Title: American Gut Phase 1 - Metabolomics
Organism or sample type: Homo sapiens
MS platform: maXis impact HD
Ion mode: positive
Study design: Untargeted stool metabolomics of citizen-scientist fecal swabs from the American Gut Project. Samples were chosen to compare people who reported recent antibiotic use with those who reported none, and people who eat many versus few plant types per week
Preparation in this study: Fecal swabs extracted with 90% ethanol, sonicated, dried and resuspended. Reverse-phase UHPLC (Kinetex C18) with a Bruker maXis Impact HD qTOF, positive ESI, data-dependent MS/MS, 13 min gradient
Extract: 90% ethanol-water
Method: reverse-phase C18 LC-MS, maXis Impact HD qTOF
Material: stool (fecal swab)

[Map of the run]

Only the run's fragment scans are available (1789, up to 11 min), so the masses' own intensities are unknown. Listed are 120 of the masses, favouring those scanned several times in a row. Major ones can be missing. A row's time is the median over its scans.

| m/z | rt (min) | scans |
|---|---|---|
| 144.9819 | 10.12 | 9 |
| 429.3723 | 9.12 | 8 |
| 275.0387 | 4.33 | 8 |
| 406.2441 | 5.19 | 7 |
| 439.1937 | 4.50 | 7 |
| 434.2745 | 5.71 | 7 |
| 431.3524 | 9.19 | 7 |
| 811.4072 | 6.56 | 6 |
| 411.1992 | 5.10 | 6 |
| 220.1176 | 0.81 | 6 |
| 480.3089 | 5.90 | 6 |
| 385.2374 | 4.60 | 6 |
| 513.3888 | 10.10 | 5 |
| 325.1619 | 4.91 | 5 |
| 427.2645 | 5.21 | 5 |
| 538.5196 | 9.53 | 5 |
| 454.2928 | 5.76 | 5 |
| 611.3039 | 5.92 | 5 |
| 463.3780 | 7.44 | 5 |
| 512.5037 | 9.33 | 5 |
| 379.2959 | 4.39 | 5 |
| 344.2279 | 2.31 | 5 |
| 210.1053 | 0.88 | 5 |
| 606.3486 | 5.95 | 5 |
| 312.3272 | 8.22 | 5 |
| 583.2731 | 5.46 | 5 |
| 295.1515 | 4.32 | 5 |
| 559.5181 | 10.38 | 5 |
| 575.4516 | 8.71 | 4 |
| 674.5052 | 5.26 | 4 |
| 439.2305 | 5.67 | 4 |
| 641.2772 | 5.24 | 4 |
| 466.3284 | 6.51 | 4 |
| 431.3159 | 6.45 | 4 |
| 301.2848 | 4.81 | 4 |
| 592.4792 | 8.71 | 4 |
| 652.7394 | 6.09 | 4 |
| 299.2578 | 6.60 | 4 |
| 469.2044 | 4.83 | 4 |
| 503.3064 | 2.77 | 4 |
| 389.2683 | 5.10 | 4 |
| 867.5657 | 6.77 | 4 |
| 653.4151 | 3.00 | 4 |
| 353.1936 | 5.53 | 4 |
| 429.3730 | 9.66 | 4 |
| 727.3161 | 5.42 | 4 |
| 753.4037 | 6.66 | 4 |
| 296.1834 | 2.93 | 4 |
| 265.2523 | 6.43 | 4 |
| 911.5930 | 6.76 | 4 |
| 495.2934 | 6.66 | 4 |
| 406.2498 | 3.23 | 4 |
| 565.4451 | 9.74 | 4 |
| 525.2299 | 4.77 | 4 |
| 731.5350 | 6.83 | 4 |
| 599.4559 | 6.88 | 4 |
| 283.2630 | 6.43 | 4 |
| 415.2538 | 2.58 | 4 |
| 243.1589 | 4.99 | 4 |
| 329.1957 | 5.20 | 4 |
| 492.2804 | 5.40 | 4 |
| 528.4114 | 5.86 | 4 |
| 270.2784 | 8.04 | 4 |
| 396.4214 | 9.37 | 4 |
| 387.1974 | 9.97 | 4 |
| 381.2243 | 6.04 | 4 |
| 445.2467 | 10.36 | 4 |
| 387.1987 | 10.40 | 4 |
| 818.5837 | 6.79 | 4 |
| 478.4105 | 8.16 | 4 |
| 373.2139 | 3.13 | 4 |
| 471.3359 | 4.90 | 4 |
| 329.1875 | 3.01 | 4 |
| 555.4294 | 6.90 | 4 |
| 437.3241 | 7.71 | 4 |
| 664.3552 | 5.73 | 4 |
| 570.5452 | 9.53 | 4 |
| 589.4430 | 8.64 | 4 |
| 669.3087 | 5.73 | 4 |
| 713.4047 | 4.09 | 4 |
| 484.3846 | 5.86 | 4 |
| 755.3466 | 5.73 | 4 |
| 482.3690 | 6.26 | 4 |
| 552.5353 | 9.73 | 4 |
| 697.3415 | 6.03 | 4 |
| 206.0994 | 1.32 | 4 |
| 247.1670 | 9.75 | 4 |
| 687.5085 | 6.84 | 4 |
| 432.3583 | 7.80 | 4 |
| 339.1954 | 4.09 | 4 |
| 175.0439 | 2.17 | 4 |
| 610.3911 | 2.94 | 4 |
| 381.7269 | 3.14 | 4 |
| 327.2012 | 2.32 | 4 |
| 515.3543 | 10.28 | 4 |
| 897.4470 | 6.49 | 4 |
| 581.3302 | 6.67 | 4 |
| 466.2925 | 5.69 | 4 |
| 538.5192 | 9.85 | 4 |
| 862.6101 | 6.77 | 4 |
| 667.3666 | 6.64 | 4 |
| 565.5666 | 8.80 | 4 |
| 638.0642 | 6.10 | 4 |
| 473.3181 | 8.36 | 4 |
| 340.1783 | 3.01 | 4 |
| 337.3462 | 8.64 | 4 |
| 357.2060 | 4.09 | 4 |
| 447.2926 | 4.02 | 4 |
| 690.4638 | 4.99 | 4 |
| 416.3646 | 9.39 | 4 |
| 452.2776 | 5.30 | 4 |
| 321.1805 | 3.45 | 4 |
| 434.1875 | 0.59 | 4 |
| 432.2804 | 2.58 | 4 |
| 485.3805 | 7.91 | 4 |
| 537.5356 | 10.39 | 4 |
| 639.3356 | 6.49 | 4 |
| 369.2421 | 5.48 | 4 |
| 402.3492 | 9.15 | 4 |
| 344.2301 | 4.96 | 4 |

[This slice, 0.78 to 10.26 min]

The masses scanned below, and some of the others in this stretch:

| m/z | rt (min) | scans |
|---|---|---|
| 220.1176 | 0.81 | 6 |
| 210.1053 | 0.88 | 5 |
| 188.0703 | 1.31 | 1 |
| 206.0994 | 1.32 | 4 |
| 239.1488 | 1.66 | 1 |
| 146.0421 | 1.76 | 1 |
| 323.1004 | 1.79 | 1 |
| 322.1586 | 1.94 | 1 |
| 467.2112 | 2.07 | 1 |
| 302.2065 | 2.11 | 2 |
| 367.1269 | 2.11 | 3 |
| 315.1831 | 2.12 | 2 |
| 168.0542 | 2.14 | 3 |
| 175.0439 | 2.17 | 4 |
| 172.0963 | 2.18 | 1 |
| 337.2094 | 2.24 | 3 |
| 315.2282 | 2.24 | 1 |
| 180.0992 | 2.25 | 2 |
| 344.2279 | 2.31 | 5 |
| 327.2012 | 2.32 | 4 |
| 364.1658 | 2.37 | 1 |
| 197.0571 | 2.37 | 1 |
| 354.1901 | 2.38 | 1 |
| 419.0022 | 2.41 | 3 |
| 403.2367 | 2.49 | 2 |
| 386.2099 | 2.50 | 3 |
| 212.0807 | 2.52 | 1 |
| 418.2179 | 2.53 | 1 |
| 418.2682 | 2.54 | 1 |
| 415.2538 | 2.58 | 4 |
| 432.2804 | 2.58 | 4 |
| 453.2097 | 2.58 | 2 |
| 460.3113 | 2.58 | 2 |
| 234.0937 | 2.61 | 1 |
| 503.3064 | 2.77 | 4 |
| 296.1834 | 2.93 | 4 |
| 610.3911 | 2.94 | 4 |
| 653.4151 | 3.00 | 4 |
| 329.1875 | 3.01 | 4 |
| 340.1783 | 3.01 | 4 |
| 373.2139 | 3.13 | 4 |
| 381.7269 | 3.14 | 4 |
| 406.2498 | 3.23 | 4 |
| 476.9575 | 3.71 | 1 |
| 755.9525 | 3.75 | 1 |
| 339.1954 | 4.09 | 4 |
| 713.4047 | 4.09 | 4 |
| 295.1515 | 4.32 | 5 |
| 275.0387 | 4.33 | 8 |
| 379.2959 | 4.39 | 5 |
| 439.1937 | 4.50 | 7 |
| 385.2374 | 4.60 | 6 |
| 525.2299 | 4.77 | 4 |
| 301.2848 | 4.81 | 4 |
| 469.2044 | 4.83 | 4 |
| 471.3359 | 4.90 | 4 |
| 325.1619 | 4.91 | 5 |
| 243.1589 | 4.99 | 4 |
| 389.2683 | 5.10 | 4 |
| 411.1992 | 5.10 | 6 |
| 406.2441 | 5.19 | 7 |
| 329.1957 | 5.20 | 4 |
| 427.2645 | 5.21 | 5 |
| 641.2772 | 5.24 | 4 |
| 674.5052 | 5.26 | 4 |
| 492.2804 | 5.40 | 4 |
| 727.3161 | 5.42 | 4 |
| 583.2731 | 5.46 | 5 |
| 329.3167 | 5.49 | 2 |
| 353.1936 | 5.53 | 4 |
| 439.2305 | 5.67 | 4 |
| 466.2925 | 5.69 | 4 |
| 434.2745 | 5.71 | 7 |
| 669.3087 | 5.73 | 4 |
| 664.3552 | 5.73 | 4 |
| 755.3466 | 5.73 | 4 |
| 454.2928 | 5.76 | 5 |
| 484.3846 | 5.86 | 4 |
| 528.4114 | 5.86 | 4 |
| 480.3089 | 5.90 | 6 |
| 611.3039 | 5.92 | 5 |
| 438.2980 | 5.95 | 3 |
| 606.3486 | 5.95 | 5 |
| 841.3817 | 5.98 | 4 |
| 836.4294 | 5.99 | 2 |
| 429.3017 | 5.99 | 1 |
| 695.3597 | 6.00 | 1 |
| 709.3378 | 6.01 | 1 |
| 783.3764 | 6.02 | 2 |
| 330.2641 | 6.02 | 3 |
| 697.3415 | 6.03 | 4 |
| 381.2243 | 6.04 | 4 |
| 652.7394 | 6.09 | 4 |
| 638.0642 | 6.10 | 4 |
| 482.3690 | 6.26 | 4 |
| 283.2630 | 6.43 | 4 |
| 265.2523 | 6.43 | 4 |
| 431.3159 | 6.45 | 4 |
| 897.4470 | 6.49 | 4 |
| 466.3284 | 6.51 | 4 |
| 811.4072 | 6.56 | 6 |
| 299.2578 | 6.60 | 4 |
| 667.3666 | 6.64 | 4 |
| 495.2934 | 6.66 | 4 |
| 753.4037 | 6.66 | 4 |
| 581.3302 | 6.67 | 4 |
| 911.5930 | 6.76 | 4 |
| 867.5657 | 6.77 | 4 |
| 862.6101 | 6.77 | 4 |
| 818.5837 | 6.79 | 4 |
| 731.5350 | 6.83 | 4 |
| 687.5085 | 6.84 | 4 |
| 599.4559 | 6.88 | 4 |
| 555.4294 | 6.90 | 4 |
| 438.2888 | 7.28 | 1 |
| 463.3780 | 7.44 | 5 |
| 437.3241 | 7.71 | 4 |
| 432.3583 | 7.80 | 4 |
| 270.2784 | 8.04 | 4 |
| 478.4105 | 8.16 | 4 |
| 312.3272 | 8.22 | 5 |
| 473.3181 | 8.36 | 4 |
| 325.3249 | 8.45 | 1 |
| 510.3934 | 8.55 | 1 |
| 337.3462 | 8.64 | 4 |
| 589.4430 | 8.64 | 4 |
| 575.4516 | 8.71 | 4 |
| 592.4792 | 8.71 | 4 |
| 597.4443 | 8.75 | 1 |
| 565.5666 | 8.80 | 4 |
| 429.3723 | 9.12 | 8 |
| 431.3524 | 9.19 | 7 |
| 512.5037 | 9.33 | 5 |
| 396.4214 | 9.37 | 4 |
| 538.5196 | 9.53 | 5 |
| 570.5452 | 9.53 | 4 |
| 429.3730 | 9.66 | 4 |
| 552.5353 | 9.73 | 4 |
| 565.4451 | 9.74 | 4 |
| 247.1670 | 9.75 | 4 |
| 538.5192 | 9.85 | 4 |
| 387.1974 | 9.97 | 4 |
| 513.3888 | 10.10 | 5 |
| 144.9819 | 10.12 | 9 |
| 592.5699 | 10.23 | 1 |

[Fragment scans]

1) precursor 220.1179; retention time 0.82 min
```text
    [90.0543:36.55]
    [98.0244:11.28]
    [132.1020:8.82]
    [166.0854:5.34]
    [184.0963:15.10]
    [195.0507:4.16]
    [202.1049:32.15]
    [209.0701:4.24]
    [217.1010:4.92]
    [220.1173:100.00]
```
Tentatively pantothenic acid, CC(C)(CO)C(O)C(=O)NCCC(=O)O (C9H17NO5, [M+H]+).
Assigned peaks: 220.1173 = precursor; 184.0963 = C9H14NO3+ loss of 2 H2O; 166.0854 = C9H12NO2+ loss of 3 H2O; 132.1020 = C6H14NO2+ loss of C3H4O3; 98.0244 = C4H4NO2+; 90.0543 = C3H8NO2+
Chance of each structure for C9H17NO5 [M+H]+: 58% pantothenic acid, CC(C)(CO)C(O)C(=O)NCCC(=O)O; 4% 3-[(2,4-dihydroxy-4-methylpentanoyl)amino]propanoic acid, CC(C)(O)CC(O)C(=O)NCCC(=O)O; 38% not listed

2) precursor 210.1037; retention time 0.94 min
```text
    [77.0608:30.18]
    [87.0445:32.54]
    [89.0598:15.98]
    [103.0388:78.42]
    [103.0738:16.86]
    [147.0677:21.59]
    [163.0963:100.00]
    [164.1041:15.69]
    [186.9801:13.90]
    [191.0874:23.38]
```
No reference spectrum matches. No confident formula.

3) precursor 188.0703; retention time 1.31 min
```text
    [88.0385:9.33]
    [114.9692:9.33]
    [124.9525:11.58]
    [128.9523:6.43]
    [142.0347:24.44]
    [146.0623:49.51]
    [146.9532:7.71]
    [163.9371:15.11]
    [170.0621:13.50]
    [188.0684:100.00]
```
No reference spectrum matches. No confident formula.

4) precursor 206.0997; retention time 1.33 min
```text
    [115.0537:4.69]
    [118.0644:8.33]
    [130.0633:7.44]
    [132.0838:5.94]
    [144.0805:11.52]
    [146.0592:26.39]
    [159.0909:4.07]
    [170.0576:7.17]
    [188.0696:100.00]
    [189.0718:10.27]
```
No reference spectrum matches. No confident formula. By mass alone: 144.0805 C10H10N+, 118.0644 C8H8N+.

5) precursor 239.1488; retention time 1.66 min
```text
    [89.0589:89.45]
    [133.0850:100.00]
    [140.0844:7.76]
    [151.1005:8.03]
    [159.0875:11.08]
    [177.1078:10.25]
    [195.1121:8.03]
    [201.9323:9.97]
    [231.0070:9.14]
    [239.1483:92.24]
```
Tentatively pentaethylene glycol, OCCOCCOCCOCCOCCO (C10H22O6, [M+H]+).
Assigned peaks: 239.1483 = precursor; 133.0850 = C6H13O3+; 89.0589 = C4H9O2+
Chance of each structure for C10H22O6 [M+H]+: 51% pentaethylene glycol, OCCOCCOCCOCCOCCO; 49% not listed

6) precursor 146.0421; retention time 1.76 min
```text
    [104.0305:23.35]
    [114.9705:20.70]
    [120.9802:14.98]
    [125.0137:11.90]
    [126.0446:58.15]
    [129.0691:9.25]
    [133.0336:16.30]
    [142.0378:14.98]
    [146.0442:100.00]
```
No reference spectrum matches. No confident formula. Neutral losses: C2H2O to 104.0305.

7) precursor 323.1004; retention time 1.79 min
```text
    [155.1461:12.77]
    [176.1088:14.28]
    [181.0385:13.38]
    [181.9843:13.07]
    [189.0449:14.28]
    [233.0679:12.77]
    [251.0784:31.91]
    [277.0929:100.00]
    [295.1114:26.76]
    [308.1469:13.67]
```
Ion formula probably C16H16N2NaO4+.
Assigned peaks: 277.0929 = C15H14N2NaO2+ loss of CH2O2; 251.0784 = C13H12N2NaO2+ loss of C3H4O2; 233.0679 = C13H10N2NaO+ loss of C3H6O3

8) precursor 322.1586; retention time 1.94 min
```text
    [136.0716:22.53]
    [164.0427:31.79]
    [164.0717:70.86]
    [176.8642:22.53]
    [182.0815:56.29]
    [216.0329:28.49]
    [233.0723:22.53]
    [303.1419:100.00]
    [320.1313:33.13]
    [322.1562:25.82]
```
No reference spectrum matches. No confident formula.

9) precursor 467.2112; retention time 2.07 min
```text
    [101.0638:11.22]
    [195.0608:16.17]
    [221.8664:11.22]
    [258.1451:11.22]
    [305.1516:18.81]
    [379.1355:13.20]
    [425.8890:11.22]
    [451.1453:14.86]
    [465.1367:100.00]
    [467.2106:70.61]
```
Ion formula probably C18H36NaO12+. This ion alone may not settle the call. Much of the strong signal is not assigned to this ion.

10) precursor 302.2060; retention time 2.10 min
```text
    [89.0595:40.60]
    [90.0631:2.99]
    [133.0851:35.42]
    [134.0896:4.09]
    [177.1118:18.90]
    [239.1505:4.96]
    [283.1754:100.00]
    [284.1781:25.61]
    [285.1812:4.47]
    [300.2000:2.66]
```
Probably not a sample metabolite as such: magnesium adduct ion, MgC16H31O2Na+.

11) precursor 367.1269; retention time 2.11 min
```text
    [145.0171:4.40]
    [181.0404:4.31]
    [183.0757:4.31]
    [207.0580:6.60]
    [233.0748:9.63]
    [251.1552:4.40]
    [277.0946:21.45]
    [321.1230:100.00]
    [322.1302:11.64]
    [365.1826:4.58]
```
Ion formula probably C20H19N2O5+. This scan alone may not settle the call.
Assigned peaks: 322.1302 = C19H18N2O3+•; 321.1230 = C19H17N2O3+ loss of CH2O2; 277.0946 = C14H15NO5+•; 251.1552 = C17H19N2+; 183.0757 = C8H11N2O3+

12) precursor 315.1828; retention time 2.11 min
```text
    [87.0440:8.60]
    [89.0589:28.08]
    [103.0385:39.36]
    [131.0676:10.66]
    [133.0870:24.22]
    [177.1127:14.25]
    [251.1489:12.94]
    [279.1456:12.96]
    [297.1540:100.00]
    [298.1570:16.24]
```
Probably not a sample metabolite as such: magnesium adduct ion, MgC15H31O3S+.

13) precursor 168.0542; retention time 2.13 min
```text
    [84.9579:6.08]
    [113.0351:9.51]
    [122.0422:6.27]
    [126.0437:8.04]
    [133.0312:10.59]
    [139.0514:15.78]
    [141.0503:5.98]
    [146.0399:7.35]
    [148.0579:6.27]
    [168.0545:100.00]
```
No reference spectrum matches. No confident formula. Neutral losses: C2H2O to 126.0437.

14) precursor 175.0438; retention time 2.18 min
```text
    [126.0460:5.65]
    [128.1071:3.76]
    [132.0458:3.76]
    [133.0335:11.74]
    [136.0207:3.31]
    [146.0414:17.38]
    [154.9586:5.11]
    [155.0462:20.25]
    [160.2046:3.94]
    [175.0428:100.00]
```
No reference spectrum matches. No confident formula. Neutral losses: C2H2O to 133.0335.

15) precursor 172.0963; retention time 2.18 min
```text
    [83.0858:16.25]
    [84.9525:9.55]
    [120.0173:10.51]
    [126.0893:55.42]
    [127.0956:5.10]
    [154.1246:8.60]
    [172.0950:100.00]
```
Ion formula C8H14NO3+; adduct and structure open. This scan alone may not settle the call.

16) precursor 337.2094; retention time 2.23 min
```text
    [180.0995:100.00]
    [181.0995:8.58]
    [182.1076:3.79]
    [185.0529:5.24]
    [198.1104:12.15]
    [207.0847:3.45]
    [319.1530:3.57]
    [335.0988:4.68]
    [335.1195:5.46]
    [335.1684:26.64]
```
Ion formula probably C16H30N2NaO4+.
Assigned peaks: 198.1104 = C8H17NNaO3+; 185.0529 = C5H10N2NaO4+; 180.0995 = C8H15NNaO2+

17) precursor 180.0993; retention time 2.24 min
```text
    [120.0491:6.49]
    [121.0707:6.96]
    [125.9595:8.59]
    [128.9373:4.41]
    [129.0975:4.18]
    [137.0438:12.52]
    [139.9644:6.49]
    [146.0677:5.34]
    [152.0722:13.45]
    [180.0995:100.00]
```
Ion formula probably C8H15NNaO2+. This scan alone may not settle the call.

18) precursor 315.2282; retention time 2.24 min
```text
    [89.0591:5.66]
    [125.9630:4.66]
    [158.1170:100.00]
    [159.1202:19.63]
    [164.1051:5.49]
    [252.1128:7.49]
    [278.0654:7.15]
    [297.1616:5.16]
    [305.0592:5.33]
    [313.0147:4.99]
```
Ion formula probably C16H31N2O4+.
Assigned peaks: 158.1170 = C8H16NO2+

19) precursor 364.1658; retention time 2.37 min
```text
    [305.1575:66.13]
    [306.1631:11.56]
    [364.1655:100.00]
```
Ion formula probably C21H22N3O3+. This scan alone may not settle the call.

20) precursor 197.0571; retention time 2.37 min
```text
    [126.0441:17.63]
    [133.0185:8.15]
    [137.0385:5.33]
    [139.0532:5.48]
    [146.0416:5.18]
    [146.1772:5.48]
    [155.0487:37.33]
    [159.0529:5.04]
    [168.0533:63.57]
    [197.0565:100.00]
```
Ion formula probably C11H10NaO2+. This ion alone may not settle the call.
Assigned peaks: 197.0565 = precursor; 168.0533 = C10H9NaO+•; 155.0487 = C11H7O+; 139.0532 = C11H7+

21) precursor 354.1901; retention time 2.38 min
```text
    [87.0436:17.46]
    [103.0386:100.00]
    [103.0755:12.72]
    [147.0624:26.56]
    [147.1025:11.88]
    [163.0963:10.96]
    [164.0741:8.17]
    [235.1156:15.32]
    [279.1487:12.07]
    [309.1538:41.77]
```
Ion formula probably C18H28NO6+. The call may need more than this one scan.
Assigned peaks: 163.0963 = C7H15O4+; 103.0755 = C5H11O2+; 103.0386 = C4H7O3+; 87.0436 = C4H7O2+
Chance of each structure for C18H24O6 [M+NH4]+: 10% Dihydrotetrodecamycin, CC1OC(=O)C2=C1OC1C(O)C3(O)CCCCC3C(C)(C2=O)C1C; 90% not listed

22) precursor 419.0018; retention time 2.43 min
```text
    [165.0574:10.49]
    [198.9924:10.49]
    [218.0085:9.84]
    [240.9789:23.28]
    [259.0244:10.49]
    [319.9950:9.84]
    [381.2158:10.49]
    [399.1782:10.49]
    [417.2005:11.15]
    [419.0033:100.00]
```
Ion formula probably C12H19Cl3NaO8+. This scan alone may not settle the call.

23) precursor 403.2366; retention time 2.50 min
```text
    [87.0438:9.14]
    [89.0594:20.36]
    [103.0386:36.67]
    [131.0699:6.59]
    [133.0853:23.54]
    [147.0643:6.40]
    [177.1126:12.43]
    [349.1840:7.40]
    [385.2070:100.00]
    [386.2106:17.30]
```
Probably not a sample metabolite as such: magnesium adduct ion, MgC14H36N4O6Na+.

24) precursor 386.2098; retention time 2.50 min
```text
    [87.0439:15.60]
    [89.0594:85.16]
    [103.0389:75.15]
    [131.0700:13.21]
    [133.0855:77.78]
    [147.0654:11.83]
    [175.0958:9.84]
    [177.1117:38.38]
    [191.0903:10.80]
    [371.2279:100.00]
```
Probably not a sample metabolite as such: magnesium adduct ion, MgC13H34N2O9+.

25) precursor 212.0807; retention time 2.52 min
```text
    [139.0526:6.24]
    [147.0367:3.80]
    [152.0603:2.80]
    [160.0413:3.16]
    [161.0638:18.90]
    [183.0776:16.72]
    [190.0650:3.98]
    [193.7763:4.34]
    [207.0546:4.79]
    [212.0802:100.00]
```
Ion formula probably C12H10N3O+. This scan alone may not settle the call.

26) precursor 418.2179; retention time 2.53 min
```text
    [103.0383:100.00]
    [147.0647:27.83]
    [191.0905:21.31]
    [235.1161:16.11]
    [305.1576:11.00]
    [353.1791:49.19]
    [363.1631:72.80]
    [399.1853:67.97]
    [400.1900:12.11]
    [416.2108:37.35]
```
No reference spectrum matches. No confident formula. By mass alone: 103.0383 C4H7O3+.

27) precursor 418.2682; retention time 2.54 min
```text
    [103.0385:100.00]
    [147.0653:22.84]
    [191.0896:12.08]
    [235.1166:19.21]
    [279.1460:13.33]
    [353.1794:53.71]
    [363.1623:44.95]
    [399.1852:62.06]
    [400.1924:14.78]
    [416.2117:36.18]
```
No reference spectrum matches. No confident formula. By mass alone: 103.0385 C4H7O3+.

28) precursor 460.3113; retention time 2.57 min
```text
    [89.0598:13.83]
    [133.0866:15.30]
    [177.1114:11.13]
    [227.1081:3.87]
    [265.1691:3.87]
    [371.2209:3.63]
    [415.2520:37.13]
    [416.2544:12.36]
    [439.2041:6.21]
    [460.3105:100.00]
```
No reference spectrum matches. No confident formula. Neutral losses: C2H7N to 415.2520. By mass alone: 133.0866 C6H13O3+, 89.0598 C4H9O2+.

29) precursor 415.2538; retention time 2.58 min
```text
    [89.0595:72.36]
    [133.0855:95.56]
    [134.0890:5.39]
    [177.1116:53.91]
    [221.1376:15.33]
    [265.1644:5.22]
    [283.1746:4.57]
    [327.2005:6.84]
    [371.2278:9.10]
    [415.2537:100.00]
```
Neutral formula C18H38O10 ([M+H]+); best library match Nonaethylene glycol, SMILES OCCOCCOCCOCCOCCOCCOCCOCCOCCO.
Assigned peaks: 415.2537 = precursor; 371.2278 = C16H35O9+ loss of C2H4O; 327.2005 = C14H31O8+ (piece *OCCOCCOCCOCCOCCOCCOCCO); 283.1746 = C12H27O7+ (piece *OCCOCCOCCOCCOCCOCCO); 265.1644 = C12H25O6+ (piece *CCOCCOCCOCCOCCOCCO); 221.1376 = C10H21O5+ (piece *CCOCCOCCOCCOCCO); 177.1116 = C8H17O4+ (piece *CCOCCOCCOCCO); 133.0855 = C6H13O3+ (piece *CCOCCOCCO); 89.0595 = C4H9O2+ (piece *CCOCCO)

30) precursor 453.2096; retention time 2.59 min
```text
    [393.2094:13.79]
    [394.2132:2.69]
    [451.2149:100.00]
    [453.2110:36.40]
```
Elutes with scan 29, and together they fit one molecule, C18H38O10, as [M+H]+ there and [M+K]+ here. So this ion is probably C18H38KO10+.

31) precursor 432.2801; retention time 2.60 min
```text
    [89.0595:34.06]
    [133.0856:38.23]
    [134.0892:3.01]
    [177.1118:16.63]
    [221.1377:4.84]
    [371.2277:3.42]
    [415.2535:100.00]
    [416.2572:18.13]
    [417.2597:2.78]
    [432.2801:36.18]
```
Elutes with scan 29, and together they fit one molecule, C18H38O10, as [M+H]+ there and [M+NH4]+ here. [M+NH4]+ of C18H38O10, probably Nonaethylene glycol, OCCOCCOCCOCCOCCOCCOCCOCCOCCO.
Assigned peaks: 432.2801 = precursor; 415.2535 = C18H39O10+ loss of NH3; 221.1377 = C10H21O5+ (piece *CCOCCOCCOCCOCCO); 177.1118 = C8H17O4+ (piece *CCOCCOCCOCCO); 133.0856 = C6H13O3+ (piece *CCOCCOCCO); 89.0595 = C4H9O2+ (piece *CCOCCO)
Chance of each structure for C18H38O10 [M+NH4]+: 87% Nonaethylene glycol, OCCOCCOCCOCCOCCOCCOCCOCCOCCO; 13% not listed

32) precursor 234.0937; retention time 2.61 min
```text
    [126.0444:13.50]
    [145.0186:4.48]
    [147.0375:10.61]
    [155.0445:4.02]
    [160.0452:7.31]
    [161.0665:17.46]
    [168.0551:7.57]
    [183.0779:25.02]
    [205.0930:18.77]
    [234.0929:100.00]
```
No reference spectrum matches. No confident formula.

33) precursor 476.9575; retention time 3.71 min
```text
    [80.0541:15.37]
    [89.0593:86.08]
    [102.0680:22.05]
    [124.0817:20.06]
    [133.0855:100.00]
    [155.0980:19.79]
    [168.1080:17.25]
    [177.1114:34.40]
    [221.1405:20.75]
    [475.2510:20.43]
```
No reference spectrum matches. No confident formula. By mass alone: 89.0593 C4H9O2+.

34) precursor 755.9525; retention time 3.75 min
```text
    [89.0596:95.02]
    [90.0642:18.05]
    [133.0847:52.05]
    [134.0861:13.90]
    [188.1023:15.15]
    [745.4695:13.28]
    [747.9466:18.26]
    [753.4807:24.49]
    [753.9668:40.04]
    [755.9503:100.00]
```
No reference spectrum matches. No confident formula. By mass alone: 89.0596 C4H9O2+.

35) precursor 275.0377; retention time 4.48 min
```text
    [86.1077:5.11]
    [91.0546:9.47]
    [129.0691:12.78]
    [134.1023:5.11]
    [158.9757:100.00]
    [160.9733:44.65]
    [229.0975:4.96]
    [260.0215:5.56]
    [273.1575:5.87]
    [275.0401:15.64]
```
Reads as inorganic or metal-containing ion.

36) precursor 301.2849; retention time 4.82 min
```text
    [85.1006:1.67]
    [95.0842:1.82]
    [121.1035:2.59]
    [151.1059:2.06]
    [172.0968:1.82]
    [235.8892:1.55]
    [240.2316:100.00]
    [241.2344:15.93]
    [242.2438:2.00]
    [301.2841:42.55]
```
Ion formula probably C17H37N2O2+. The call may need more than this one scan.
Assigned peaks: 301.2841 = precursor; 240.2316 = C15H30NO+ loss of C2H7NO
Chance of each structure for C17H36N2O2 [M+H]+: 20% lauramidopropyl dimethylamine oxide, CCCCCCCCCCCC(=O)NCCC[N+](C)(C)[O-]; 80% not listed

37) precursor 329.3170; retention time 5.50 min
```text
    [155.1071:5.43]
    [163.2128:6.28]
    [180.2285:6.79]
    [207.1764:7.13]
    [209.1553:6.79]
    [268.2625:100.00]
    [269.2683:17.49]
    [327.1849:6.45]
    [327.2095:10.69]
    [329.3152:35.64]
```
Ion C19H41N2O2+, likely [M+H]+ of C19H40N2O2; structure open. This scan alone may not settle the call.
Assigned peaks: 329.3152 = precursor; 268.2625 = C17H34NO+ loss of C2H7NO; 155.1071 = C9H15O2+

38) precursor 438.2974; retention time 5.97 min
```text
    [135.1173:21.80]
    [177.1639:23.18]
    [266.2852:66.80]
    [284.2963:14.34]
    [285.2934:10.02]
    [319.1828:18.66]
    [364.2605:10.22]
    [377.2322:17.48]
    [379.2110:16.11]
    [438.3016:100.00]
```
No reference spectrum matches. Candidate ion formulas, none certain: C21H45NO6P+, score 0.29. By mass alone: 135.1173 C10H15+.

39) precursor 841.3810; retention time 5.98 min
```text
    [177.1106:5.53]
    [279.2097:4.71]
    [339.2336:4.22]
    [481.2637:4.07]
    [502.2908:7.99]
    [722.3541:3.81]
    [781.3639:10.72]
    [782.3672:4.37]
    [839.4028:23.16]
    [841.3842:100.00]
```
Ion formula probably C39H62NaO18+. This ion alone may not settle the call.
Assigned peaks: 841.3842 = precursor; 279.2097 = C21H27+

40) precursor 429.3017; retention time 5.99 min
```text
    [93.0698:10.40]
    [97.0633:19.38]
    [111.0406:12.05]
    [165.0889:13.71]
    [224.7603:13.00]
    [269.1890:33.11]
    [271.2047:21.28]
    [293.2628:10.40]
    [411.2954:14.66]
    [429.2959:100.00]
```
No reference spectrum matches. No confident formula. By mass alone: 93.0698 C7H9+.

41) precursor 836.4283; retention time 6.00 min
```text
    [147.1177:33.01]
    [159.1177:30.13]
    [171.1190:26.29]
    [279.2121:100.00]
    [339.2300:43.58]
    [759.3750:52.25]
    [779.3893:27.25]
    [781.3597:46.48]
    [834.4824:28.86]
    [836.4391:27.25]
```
Ion formula probably C39H66NO18+. This scan alone may not settle the call.
Assigned peaks: 779.3893 = C36H61NO17+•; 759.3750 = C37H59O16+ loss of C2H7NO2; 339.2300 = C23H31O2+

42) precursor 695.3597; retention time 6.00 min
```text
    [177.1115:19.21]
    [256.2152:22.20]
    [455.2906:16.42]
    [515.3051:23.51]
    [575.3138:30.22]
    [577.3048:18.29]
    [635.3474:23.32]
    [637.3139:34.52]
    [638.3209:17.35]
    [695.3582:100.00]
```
Ion formula probably C34H56NaO13+. This scan alone may not settle the call.

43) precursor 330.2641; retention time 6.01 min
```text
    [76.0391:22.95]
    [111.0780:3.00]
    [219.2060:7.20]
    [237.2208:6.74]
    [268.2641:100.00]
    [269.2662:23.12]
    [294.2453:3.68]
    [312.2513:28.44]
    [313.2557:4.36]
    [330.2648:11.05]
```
Ion C18H36NO4+, likely [M+H]+ of C18H35NO4; structure open.
Assigned peaks: 330.2648 = precursor; 312.2513 = C18H34NO3+ loss of H2O; 268.2641 = C17H34NO+ loss of CH2O3; 237.2208 = C16H29O+ loss of C2H7NO3; 76.0391 = C2H6NO2+

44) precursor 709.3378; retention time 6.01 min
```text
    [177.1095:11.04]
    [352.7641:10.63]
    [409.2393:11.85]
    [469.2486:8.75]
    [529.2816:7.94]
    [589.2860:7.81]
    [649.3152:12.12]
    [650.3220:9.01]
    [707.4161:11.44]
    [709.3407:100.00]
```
Ion formula probably C34H54NaO14+. This scan alone may not settle the call.

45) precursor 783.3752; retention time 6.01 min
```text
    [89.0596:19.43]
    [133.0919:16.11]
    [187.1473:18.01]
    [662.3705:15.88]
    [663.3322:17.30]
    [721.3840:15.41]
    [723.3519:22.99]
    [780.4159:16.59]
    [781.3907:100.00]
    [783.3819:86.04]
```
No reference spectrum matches. No confident formula. Neutral losses: C2H4O2 to 723.3519. By mass alone: 89.0596 C4H9O2+.

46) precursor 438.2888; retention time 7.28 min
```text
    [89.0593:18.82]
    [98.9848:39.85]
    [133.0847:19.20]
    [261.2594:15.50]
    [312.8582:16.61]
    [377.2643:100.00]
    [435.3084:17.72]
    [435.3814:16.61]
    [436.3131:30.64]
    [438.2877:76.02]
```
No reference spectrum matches. No confident formula. By mass alone: 89.0593 C4H9O2+.

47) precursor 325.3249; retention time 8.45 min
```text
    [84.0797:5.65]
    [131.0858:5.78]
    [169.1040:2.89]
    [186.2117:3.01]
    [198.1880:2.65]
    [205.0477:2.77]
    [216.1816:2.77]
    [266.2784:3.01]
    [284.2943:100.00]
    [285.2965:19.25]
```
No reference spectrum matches. No confident formula. By mass alone: 84.0797 C5H10N+.

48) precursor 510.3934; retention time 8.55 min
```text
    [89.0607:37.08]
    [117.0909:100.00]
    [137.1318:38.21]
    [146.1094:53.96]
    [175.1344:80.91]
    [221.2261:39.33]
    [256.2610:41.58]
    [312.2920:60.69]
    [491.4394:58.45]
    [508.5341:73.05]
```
Ion formula probably C31H53NNaO3+. This ion alone may not settle the call.

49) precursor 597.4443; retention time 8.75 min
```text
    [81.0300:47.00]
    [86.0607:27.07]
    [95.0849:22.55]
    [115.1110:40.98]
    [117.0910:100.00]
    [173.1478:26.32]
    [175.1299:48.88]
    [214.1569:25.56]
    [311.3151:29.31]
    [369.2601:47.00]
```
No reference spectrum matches. No confident formula. By mass alone: 117.0910 C6H13O2+, 95.0849 C7H11+, 86.0607 C4H8NO+.

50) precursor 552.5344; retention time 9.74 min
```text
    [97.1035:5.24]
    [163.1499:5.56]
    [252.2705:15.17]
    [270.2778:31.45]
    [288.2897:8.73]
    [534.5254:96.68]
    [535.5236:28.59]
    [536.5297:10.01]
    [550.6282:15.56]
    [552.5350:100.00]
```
Tentatively the lipid Cer 35:1;O2 (C35H69NO3, [M+H]+). This scan alone may not settle the call.
Assigned peaks: 552.5350 = precursor; 534.5254 = C35H68NO2+ loss of H2O; 288.2897 = C17H38NO2+; 270.2778 = C17H36NO+

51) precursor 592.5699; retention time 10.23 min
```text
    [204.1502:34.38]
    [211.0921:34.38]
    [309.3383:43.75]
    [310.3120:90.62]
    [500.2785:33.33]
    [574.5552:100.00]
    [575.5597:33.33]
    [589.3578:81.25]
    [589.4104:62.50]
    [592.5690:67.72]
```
Ion formula probably C38H74NO3+. This scan alone may not settle the call. Much of the strong signal is not assigned to this ion.

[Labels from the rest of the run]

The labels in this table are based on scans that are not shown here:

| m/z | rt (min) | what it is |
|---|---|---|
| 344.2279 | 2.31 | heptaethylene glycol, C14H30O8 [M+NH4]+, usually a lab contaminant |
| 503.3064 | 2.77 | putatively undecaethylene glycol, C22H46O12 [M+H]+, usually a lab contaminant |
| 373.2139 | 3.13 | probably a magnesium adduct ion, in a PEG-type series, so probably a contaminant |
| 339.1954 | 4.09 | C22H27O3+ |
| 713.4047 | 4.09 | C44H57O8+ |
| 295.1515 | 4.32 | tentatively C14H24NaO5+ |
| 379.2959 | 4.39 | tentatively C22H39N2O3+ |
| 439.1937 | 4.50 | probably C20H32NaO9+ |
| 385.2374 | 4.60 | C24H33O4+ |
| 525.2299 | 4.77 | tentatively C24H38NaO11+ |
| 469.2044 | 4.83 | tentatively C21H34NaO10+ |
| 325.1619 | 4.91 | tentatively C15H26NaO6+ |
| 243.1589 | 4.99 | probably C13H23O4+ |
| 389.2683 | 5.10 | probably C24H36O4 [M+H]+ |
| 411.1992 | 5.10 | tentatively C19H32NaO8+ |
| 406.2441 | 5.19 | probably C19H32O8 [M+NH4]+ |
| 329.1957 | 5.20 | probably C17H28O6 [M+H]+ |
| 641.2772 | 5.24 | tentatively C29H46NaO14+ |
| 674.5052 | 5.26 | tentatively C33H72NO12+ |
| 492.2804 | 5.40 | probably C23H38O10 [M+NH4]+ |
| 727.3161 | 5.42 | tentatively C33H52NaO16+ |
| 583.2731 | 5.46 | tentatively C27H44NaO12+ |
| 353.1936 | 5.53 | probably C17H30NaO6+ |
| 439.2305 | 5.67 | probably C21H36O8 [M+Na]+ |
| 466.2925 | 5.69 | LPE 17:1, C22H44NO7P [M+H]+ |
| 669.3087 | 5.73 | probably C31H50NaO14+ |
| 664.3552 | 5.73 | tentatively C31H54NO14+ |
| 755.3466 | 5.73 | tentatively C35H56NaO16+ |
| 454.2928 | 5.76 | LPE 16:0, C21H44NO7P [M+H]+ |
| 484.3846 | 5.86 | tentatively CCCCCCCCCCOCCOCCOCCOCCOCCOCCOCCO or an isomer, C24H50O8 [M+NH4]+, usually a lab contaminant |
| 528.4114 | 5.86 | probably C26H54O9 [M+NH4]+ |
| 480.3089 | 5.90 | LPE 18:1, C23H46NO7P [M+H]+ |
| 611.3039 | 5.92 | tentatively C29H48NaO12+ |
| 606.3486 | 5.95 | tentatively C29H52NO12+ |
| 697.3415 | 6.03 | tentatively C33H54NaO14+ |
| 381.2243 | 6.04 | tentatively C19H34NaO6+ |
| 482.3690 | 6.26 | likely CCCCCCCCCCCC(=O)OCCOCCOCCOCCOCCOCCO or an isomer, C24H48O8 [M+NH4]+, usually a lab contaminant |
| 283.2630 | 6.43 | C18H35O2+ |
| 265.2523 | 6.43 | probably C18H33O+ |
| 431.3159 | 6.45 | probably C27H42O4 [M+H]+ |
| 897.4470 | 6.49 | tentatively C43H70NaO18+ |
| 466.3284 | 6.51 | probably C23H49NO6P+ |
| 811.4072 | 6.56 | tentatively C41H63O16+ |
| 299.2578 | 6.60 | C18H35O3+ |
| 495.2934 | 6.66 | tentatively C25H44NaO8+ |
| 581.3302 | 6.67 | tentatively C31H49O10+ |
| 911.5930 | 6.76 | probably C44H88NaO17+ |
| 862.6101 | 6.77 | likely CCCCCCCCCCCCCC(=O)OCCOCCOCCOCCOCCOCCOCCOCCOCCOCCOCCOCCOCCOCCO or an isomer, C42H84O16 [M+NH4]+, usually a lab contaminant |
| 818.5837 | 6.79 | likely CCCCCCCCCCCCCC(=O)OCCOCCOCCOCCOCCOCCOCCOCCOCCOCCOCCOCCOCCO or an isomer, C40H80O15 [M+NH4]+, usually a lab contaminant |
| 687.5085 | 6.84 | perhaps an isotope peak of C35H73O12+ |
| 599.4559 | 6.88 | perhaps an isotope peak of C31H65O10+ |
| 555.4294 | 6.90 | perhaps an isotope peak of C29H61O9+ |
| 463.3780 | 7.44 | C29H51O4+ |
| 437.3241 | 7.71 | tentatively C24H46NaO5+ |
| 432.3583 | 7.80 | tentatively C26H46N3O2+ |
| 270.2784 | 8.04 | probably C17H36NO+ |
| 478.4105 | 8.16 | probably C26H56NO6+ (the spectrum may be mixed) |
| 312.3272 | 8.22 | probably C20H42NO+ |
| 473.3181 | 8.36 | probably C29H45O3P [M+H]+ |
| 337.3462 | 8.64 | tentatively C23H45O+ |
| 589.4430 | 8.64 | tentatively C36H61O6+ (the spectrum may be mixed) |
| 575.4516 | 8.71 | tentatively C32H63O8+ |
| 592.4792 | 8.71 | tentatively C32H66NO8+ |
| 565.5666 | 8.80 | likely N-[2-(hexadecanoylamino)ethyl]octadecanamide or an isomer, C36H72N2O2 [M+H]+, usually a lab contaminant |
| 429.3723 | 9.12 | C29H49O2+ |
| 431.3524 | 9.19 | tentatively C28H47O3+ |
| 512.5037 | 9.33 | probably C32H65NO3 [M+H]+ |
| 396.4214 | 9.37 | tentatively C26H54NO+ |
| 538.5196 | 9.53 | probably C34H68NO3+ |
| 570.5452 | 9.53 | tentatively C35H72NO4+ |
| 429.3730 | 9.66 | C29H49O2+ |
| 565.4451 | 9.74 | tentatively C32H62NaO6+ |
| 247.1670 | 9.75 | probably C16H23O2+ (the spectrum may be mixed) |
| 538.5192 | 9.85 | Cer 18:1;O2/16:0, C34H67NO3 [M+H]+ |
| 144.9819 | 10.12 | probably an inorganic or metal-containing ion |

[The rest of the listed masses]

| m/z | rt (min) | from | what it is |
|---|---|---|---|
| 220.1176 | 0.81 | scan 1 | tentatively pantothenic acid, C9H17NO5 [M+H]+ |
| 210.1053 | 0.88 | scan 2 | no label |
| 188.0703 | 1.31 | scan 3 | no label |
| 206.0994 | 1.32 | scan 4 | no label |
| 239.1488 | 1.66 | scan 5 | tentatively pentaethylene glycol, C10H22O6 [M+H]+, usually a lab contaminant |
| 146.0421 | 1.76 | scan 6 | no label |
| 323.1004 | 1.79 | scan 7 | tentatively C16H16N2NaO4+ |
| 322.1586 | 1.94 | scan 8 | no label |
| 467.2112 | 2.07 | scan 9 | tentatively C18H36NaO12+ (the spectrum may be mixed) |
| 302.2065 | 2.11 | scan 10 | probably a magnesium adduct ion |
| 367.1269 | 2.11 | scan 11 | tentatively C20H19N2O5+ |
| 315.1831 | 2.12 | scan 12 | probably a magnesium adduct ion |
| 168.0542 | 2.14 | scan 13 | no label |
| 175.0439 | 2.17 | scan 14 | no label |
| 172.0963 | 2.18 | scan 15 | probably C8H14NO3+ |
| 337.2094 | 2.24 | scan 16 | tentatively C16H30N2NaO4+ |
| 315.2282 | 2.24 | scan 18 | tentatively C16H31N2O4+ |
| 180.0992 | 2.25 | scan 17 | tentatively C8H15NNaO2+ |
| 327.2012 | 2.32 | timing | probably [M+H]+ of the molecule that gives 344.2279 (heptaethylene glycol), usually a lab contaminant |
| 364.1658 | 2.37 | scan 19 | tentatively C21H22N3O3+ |
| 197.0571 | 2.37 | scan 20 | tentatively C11H10NaO2+ |
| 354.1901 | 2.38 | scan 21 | tentatively C18H28NO6+ |
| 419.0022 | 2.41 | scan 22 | tentatively C12H19Cl3NaO8+ |
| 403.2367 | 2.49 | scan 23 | probably a magnesium adduct ion |
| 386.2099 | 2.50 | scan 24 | probably a magnesium adduct ion |
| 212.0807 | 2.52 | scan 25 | tentatively C12H10N3O+ |
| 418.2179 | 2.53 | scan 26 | no label |
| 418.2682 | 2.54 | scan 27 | no label |
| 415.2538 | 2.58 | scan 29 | putatively Nonaethylene glycol, C18H38O10 [M+H]+, usually a lab contaminant |
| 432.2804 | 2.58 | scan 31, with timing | probably [M+NH4]+ of the molecule that gives 415.2538 (putatively Nonaethylene glycol), usually a lab contaminant |
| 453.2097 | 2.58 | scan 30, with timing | probably [M+K]+ of the molecule that gives 415.2538 (putatively Nonaethylene glycol), usually a lab contaminant |
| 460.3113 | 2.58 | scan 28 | no label |
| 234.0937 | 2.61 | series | likely an ethoxylated polymer, in a series 44.026 Da apart in neutral mass |
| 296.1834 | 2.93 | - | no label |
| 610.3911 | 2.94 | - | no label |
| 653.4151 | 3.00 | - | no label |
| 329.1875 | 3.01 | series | likely an ethoxylated polymer, in a series 44.026 Da apart in neutral mass |
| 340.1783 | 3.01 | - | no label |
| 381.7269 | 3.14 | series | likely an ethoxylated polymer, in a series 44.026 Da apart in neutral mass |
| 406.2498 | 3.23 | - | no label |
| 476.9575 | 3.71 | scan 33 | no label |
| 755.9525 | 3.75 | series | likely an ethoxylated polymer, in a series 44.026 Da apart in neutral mass |
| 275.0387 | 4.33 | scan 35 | probably an inorganic or metal-containing ion |
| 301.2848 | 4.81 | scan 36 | tentatively C17H37N2O2+ |
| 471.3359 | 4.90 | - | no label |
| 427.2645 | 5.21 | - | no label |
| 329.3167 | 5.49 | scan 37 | probably C19H40N2O2 [M+H]+ |
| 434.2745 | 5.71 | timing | probably [M+NH4]+ of the molecule that gives 439.2305 (C21H36O8) |
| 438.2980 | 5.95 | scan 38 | no label |
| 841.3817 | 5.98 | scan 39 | tentatively C39H62NaO18+ |
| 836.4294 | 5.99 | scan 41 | tentatively C39H66NO18+ |
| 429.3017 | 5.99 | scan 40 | no label |
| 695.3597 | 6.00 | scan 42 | tentatively C34H56NaO13+ |
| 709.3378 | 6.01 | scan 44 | tentatively C34H54NaO14+ |
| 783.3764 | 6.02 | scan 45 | no label |
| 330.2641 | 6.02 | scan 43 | probably C18H35NO4 [M+H]+ |
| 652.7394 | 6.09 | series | likely an ethoxylated polymer, in a series 44.026 Da apart in neutral mass |
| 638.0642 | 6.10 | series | likely an ethoxylated polymer, in a series 44.026 Da apart in neutral mass |
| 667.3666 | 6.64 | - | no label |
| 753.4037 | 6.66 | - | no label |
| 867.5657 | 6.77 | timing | probably [M+Na]+ of the molecule that gives 862.6101 (C42H84O16), usually a lab contaminant |
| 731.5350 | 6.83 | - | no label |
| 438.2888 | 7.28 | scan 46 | no label |
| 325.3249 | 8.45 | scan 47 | no label |
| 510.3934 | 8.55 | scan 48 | tentatively C31H53NNaO3+ |
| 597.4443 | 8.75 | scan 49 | no label |
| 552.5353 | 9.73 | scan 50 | tentatively Cer 35:1;O2, C35H69NO3 [M+H]+ |
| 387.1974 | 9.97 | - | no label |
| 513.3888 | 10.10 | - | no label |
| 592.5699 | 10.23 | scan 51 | tentatively C38H74NO3+ (the spectrum may be mixed) |

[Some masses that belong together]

- At 2.31 min, 2 masses probably come from one molecule, heptaethylene glycol (C14H30O8), usually a lab contaminant: 344.2279 [M+NH4]+ and 327.2012 [M+H]+.
- At 2.58 min, 3 masses probably come from one molecule, putatively Nonaethylene glycol (C18H38O10), usually a lab contaminant: 415.2538 [M+H]+, 432.2804 [M+NH4]+ and 453.2097 [M+K]+.
- At 5.67 min, 2 masses probably come from one molecule, C21H36O8: 439.2305 [M+Na]+ and 434.2745 [M+NH4]+.
- At 6.77 min, 2 masses probably come from one molecule, likely CCCCCCCCCCCCCC(=O)OCCOCCOCCOCCOCCOCCOCCOCCOCCOCCOCCOCCOCCOCCO or an isomer (C42H84O16), usually a lab contaminant: 862.6101 [M+NH4]+ and 867.5657 [M+Na]+.